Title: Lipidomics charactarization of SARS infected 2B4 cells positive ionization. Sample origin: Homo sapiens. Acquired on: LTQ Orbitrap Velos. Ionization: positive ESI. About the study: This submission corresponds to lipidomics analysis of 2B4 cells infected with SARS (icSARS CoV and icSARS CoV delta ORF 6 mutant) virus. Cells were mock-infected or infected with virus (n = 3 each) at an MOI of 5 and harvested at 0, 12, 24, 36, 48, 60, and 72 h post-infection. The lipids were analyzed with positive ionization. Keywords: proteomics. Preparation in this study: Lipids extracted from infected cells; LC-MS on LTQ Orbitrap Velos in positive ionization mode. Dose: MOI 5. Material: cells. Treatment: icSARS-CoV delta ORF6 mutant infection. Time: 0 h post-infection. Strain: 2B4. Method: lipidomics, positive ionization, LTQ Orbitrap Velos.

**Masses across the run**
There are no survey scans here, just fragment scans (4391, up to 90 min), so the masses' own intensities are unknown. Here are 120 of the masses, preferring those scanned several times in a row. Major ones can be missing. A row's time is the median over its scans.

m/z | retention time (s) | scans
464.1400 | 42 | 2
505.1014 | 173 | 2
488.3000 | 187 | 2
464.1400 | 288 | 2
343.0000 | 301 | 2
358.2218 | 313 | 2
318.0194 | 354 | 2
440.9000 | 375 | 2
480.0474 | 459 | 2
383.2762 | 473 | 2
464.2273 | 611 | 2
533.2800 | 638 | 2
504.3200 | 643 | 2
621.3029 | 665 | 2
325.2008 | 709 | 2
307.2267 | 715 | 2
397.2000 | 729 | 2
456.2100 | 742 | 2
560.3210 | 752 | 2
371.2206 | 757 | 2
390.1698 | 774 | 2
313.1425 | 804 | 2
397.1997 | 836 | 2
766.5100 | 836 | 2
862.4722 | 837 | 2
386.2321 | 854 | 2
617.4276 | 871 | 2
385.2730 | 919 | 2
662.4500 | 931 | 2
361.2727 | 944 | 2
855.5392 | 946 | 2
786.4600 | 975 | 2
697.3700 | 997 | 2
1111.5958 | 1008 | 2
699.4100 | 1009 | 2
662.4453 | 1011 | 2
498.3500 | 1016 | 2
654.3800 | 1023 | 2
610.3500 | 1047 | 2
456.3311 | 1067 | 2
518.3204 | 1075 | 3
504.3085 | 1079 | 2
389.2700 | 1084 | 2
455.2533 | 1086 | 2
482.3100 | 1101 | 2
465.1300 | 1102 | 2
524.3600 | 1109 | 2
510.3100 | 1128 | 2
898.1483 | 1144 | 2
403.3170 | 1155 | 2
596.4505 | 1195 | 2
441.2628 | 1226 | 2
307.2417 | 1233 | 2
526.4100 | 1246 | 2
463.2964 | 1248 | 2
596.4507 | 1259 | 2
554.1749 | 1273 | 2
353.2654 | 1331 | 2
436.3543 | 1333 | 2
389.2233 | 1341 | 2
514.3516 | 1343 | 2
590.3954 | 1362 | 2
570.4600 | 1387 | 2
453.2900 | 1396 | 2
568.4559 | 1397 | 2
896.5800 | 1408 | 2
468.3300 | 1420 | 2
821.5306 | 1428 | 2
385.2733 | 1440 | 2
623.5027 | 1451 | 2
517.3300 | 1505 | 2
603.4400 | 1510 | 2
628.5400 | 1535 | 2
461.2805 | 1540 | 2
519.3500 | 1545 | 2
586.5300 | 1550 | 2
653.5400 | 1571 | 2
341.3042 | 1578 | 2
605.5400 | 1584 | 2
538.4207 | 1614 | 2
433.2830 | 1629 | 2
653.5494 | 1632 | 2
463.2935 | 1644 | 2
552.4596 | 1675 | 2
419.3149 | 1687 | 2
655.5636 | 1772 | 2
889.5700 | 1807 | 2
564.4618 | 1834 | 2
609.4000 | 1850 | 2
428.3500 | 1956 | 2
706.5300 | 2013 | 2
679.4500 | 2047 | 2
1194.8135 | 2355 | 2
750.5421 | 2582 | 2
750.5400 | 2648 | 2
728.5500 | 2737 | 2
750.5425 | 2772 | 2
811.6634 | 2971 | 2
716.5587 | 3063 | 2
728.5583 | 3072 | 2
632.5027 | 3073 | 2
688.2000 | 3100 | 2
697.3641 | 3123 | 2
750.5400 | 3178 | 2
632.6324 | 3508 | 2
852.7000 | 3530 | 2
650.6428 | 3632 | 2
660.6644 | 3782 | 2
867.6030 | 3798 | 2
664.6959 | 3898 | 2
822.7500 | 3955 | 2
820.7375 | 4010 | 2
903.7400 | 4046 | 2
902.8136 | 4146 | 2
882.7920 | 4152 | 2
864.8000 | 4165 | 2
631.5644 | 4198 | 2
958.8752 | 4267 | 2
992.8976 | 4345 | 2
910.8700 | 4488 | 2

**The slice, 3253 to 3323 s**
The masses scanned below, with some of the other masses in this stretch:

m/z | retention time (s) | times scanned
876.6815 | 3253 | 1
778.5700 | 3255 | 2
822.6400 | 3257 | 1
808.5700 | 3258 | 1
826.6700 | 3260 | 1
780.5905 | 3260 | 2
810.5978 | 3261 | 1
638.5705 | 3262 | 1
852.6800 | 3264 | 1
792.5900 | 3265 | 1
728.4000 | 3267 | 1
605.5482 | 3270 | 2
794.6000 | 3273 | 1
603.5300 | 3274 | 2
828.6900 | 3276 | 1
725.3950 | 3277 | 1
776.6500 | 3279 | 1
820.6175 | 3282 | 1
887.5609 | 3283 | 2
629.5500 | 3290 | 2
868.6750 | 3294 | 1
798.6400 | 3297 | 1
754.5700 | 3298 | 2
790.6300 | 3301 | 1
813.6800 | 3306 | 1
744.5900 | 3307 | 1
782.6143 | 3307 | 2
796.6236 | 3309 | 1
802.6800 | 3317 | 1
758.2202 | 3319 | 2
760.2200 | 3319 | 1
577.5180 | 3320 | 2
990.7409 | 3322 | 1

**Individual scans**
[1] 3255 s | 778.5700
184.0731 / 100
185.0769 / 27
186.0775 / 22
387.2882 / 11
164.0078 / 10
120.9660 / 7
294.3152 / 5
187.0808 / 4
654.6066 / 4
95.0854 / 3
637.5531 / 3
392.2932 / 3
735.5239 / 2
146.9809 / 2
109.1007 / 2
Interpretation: Ion formula probably C45H81NO7P+. This scan alone may not settle the call.
Fragment ions: m/z 184.0731 C5H15NO4P+; m/z 294.3152 C20H40N+; m/z 387.2882 C25H39O3+

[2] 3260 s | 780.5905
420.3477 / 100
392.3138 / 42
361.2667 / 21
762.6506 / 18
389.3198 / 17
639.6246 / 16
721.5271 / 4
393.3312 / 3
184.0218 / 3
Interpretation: Ion formula probably C45H83NO7P+. This scan alone may not settle the call.
Fragment ions: m/z 389.3198 C29H41+; m/z 392.3138 C24H42NO3+; m/z 420.3477 C26H46NO3+

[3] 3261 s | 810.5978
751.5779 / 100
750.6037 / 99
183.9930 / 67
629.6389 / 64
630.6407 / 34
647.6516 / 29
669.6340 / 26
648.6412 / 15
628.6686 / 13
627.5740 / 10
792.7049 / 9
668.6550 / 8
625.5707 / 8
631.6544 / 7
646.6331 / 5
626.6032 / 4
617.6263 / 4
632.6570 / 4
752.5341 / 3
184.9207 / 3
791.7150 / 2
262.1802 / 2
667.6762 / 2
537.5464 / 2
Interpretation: Ion formula probably C46H85NO8P+.

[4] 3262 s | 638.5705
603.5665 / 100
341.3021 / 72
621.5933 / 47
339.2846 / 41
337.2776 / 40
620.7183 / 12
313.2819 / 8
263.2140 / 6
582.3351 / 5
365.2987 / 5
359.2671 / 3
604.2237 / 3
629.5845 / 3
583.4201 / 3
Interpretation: The ion is C39H76NO5+. Some main peaks are unassigned, so the spectrum may be mixed.

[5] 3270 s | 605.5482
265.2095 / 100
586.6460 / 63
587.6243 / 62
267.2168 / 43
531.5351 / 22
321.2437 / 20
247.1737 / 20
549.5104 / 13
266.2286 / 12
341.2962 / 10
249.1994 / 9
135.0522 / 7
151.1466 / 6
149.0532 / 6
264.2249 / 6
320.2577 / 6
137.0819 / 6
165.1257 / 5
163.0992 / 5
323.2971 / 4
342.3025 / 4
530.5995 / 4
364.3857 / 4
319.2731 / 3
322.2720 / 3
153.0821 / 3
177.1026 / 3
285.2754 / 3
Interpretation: Ion formula probably C39H73O4+. This scan alone may not settle the call. Some main peaks are unassigned, so the spectrum may be mixed.

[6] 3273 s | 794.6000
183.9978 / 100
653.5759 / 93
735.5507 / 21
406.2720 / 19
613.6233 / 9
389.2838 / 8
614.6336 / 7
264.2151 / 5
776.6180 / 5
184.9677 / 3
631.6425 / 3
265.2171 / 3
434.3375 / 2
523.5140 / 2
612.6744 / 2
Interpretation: Ion formula probably C46H85NO7P+. This scan alone may not settle the call.

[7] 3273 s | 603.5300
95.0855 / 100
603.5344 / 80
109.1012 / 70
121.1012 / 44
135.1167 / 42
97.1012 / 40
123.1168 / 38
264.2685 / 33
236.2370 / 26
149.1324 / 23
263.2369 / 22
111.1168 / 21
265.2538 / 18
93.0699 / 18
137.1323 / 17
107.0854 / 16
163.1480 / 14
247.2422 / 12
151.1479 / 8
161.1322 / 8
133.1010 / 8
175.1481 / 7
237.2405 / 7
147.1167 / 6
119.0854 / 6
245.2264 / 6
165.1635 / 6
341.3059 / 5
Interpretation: C39H71O4+; most likely C39H72O5 as [M+H-H2O]+. No structure assigned.
Fragment ions: m/z 93.0699 C7H9+; m/z 95.0855 C7H11+; m/z 97.1012 C7H13+; m/z 107.0854 C8H11+; m/z 109.1012 C8H13+; m/z 111.1168 C8H15+; m/z 119.0854 C9H11+; m/z 121.1012 C9H13+; m/z 123.1168 C9H15+; m/z 133.1010 C10H13+; m/z 135.1167 C10H15+; m/z 137.1323 C10H17+; m/z 147.1167 C11H15+; m/z 149.1324 C11H17+; m/z 151.1479 C11H19+; m/z 161.1322 C12H17+; m/z 163.1480 C12H19+; m/z 165.1635 C12H21+; m/z 175.1481 C13H19+; m/z 245.2264 C18H29+; m/z 247.2422 C18H31+; m/z 263.2369 C18H31O+; m/z 341.3059 C21H41O3+; m/z 603.5344 precursor

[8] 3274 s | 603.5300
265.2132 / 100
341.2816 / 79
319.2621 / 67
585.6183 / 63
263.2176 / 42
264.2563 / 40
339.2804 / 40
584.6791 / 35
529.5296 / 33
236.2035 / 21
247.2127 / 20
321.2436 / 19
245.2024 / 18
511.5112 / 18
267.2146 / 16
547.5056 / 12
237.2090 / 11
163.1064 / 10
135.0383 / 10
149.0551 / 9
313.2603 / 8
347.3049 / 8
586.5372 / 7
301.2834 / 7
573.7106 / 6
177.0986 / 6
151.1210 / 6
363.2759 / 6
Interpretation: The ion is C39H71O4+. This scan alone may not settle the call. Some main peaks are unassigned, so the spectrum may be mixed.

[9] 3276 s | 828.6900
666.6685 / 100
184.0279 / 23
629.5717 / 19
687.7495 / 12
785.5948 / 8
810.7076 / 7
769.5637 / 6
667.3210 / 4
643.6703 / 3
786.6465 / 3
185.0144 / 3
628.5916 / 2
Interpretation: The ion is C48H94NO9+. This scan alone may not settle the call.
Fragment ions: m/z 629.5717 C38H77O6+; m/z 666.6685 C47H86O+•

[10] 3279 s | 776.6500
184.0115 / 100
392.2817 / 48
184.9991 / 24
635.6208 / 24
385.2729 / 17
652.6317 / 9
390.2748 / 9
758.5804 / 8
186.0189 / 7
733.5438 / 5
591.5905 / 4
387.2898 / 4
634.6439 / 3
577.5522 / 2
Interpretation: Ion formula probably C44H91NO7P+. This scan alone may not settle the call.
Fragment ions: m/z 184.9991 C7H6O4P+; m/z 390.2748 C20H41NO4P+

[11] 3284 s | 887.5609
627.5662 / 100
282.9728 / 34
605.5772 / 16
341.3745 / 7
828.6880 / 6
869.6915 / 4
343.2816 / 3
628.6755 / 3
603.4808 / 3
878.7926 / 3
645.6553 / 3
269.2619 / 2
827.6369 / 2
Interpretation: C45H85NaO13P+; most likely C45H85O13P as [M+Na]+. No structure assigned. This scan alone may not settle the call.
Fragment ions: m/z 627.5662 C40H76NaO3+

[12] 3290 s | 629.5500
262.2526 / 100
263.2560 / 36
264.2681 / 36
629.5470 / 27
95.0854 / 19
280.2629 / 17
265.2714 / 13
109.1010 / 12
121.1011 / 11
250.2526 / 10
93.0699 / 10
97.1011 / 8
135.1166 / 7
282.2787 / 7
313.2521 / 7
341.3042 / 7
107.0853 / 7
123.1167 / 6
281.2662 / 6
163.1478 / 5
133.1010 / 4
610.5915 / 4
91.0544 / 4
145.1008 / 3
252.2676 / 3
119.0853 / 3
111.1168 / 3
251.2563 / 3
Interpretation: Ion formula probably C41H73O4+. This scan alone may not settle the call. Some main peaks are unassigned, so the spectrum may be mixed.

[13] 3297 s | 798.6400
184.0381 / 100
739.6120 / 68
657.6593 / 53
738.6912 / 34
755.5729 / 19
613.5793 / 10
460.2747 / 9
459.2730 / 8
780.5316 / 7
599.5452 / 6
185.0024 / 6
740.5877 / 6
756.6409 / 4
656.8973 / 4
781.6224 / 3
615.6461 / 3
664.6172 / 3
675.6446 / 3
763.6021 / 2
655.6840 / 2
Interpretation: Ion formula probably C46H89NO7P+. This scan alone may not settle the call.

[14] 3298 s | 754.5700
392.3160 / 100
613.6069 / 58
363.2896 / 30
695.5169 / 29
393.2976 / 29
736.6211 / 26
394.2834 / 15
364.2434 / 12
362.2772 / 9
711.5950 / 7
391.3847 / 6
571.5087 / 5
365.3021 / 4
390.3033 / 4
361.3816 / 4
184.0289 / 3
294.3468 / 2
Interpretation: The ion is C43H81NO7P+. This scan alone may not settle the call.
Fragment ions: m/z 363.2896 C23H39O3+; m/z 392.3160 C24H42NO3+; m/z 393.2976 C24H41O4+; m/z 571.5087 C38H67O3+

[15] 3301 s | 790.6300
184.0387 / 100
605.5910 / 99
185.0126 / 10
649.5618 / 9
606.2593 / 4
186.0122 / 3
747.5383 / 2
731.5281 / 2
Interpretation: The ion is C44H89NO8P+. Class: Glycerophospholipids.
Fragment ions: m/z 184.0387 C11H6NO2+; m/z 605.5910 C43H75N+•

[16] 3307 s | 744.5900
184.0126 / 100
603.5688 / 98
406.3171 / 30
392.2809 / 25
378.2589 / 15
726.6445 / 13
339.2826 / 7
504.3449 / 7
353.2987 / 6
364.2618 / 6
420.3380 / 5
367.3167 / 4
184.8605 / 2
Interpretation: Ion formula probably C42H83NO7P+.
Fragment ions: m/z 392.2809 C23H38NO4+; m/z 504.3449 C26H51NO6P+; m/z 603.5688 C40H75O3+

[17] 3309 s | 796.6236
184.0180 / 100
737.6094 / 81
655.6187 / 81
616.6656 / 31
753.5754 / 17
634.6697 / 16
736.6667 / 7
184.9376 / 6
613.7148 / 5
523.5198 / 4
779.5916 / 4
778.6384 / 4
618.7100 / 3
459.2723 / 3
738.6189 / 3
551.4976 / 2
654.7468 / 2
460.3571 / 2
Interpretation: Ion formula probably C46H87NO7P+.
Fragment ions: m/z 737.6094 C44H84NO5P+•; m/z 753.5754 C44H82O7P+

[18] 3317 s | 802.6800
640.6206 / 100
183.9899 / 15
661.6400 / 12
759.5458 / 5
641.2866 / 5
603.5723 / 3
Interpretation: Tentatively the lipid HexCer 40:0;O3 (C46H91NO9, [M+H]+). This scan alone may not settle the call.
Fragment ions: m/z 640.6206 C40H82NO4+

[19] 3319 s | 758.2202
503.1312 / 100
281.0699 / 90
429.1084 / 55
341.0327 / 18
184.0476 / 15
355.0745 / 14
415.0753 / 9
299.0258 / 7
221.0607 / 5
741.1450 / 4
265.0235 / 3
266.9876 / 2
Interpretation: Reads as siloxane background ion. This scan alone may not settle the call.

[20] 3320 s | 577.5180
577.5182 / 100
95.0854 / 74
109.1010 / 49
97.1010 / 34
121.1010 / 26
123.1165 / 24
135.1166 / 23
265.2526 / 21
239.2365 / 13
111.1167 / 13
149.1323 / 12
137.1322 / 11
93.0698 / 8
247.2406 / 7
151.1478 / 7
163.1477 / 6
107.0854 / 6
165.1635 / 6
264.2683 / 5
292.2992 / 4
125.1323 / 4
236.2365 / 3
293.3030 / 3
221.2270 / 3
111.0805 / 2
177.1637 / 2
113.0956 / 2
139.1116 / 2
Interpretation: The ion is C37H69O4+.
Fragment ions: m/z 93.0698 C7H9+; m/z 95.0854 C7H11+; m/z 97.1010 C7H13+; m/z 107.0854 C8H11+; m/z 109.1010 C8H13+; m/z 111.1167 C8H15+; m/z 121.1010 C9H13+; m/z 123.1165 C9H15+; m/z 125.1323 C9H17+; m/z 135.1166 C10H15+; m/z 137.1322 C10H17+; m/z 149.1323 C11H17+; m/z 151.1478 C11H19+; m/z 163.1477 C12H19+; m/z 165.1635 C12H21+; m/z 239.2365 C16H31O+; m/z 247.2406 C18H31+; m/z 265.2526 C18H33O+; m/z 577.5182 precursor

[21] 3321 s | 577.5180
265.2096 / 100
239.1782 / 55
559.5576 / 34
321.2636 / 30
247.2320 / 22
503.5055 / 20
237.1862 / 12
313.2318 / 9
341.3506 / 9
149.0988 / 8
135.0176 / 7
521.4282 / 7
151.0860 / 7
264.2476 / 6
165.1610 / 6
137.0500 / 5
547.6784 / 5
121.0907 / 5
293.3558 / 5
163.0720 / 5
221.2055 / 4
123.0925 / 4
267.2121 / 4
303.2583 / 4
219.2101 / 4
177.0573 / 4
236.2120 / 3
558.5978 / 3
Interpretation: The ion is C37H69O4+. This scan alone may not settle the call.

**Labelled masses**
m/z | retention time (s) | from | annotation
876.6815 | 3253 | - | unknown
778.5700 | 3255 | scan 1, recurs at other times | tentatively C45H81NO7P+ (perhaps background, or a peak's tail)
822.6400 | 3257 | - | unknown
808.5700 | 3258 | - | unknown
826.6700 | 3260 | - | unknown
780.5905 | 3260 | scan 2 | tentatively C45H83NO7P+
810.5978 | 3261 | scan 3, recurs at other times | tentatively C46H85NO8P+ (perhaps background, or a peak's tail)
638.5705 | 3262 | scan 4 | probably C39H76NO5+ (the spectrum may be mixed)
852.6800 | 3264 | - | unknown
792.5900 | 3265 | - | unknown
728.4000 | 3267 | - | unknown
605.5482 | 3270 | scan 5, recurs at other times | tentatively C39H73O4+ (the spectrum may be mixed) (perhaps background, or a peak's tail)
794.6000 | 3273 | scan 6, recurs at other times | tentatively C46H85NO7P+ (perhaps background, or a peak's tail)
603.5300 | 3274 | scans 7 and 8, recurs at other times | probably C39H72O5 [M+H-H2O]+ (perhaps background, or a peak's tail)
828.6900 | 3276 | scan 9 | probably C48H94NO9+
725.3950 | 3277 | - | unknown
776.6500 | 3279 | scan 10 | tentatively C44H91NO7P+
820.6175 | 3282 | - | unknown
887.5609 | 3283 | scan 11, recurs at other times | probably C45H85O13P [M+Na]+ (perhaps background, or a peak's tail)
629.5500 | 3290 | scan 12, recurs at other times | tentatively C41H73O4+ (the spectrum may be mixed) (perhaps background, or a peak's tail)
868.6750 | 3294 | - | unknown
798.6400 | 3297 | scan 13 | tentatively C46H89NO7P+
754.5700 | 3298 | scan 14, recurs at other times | probably C43H81NO7P+ (perhaps background, or a peak's tail)
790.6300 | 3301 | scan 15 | C44H89NO8P+
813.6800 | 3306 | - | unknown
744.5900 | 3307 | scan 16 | tentatively C42H83NO7P+
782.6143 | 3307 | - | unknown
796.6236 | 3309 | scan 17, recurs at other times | tentatively C46H87NO7P+ (perhaps background, or a peak's tail)
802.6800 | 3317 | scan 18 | tentatively HexCer 40:0;O3, C46H91NO9 [M+H]+
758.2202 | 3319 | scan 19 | probably a siloxane background ion
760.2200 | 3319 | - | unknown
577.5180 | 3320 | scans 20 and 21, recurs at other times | C37H69O4+ (perhaps background, or a peak's tail)
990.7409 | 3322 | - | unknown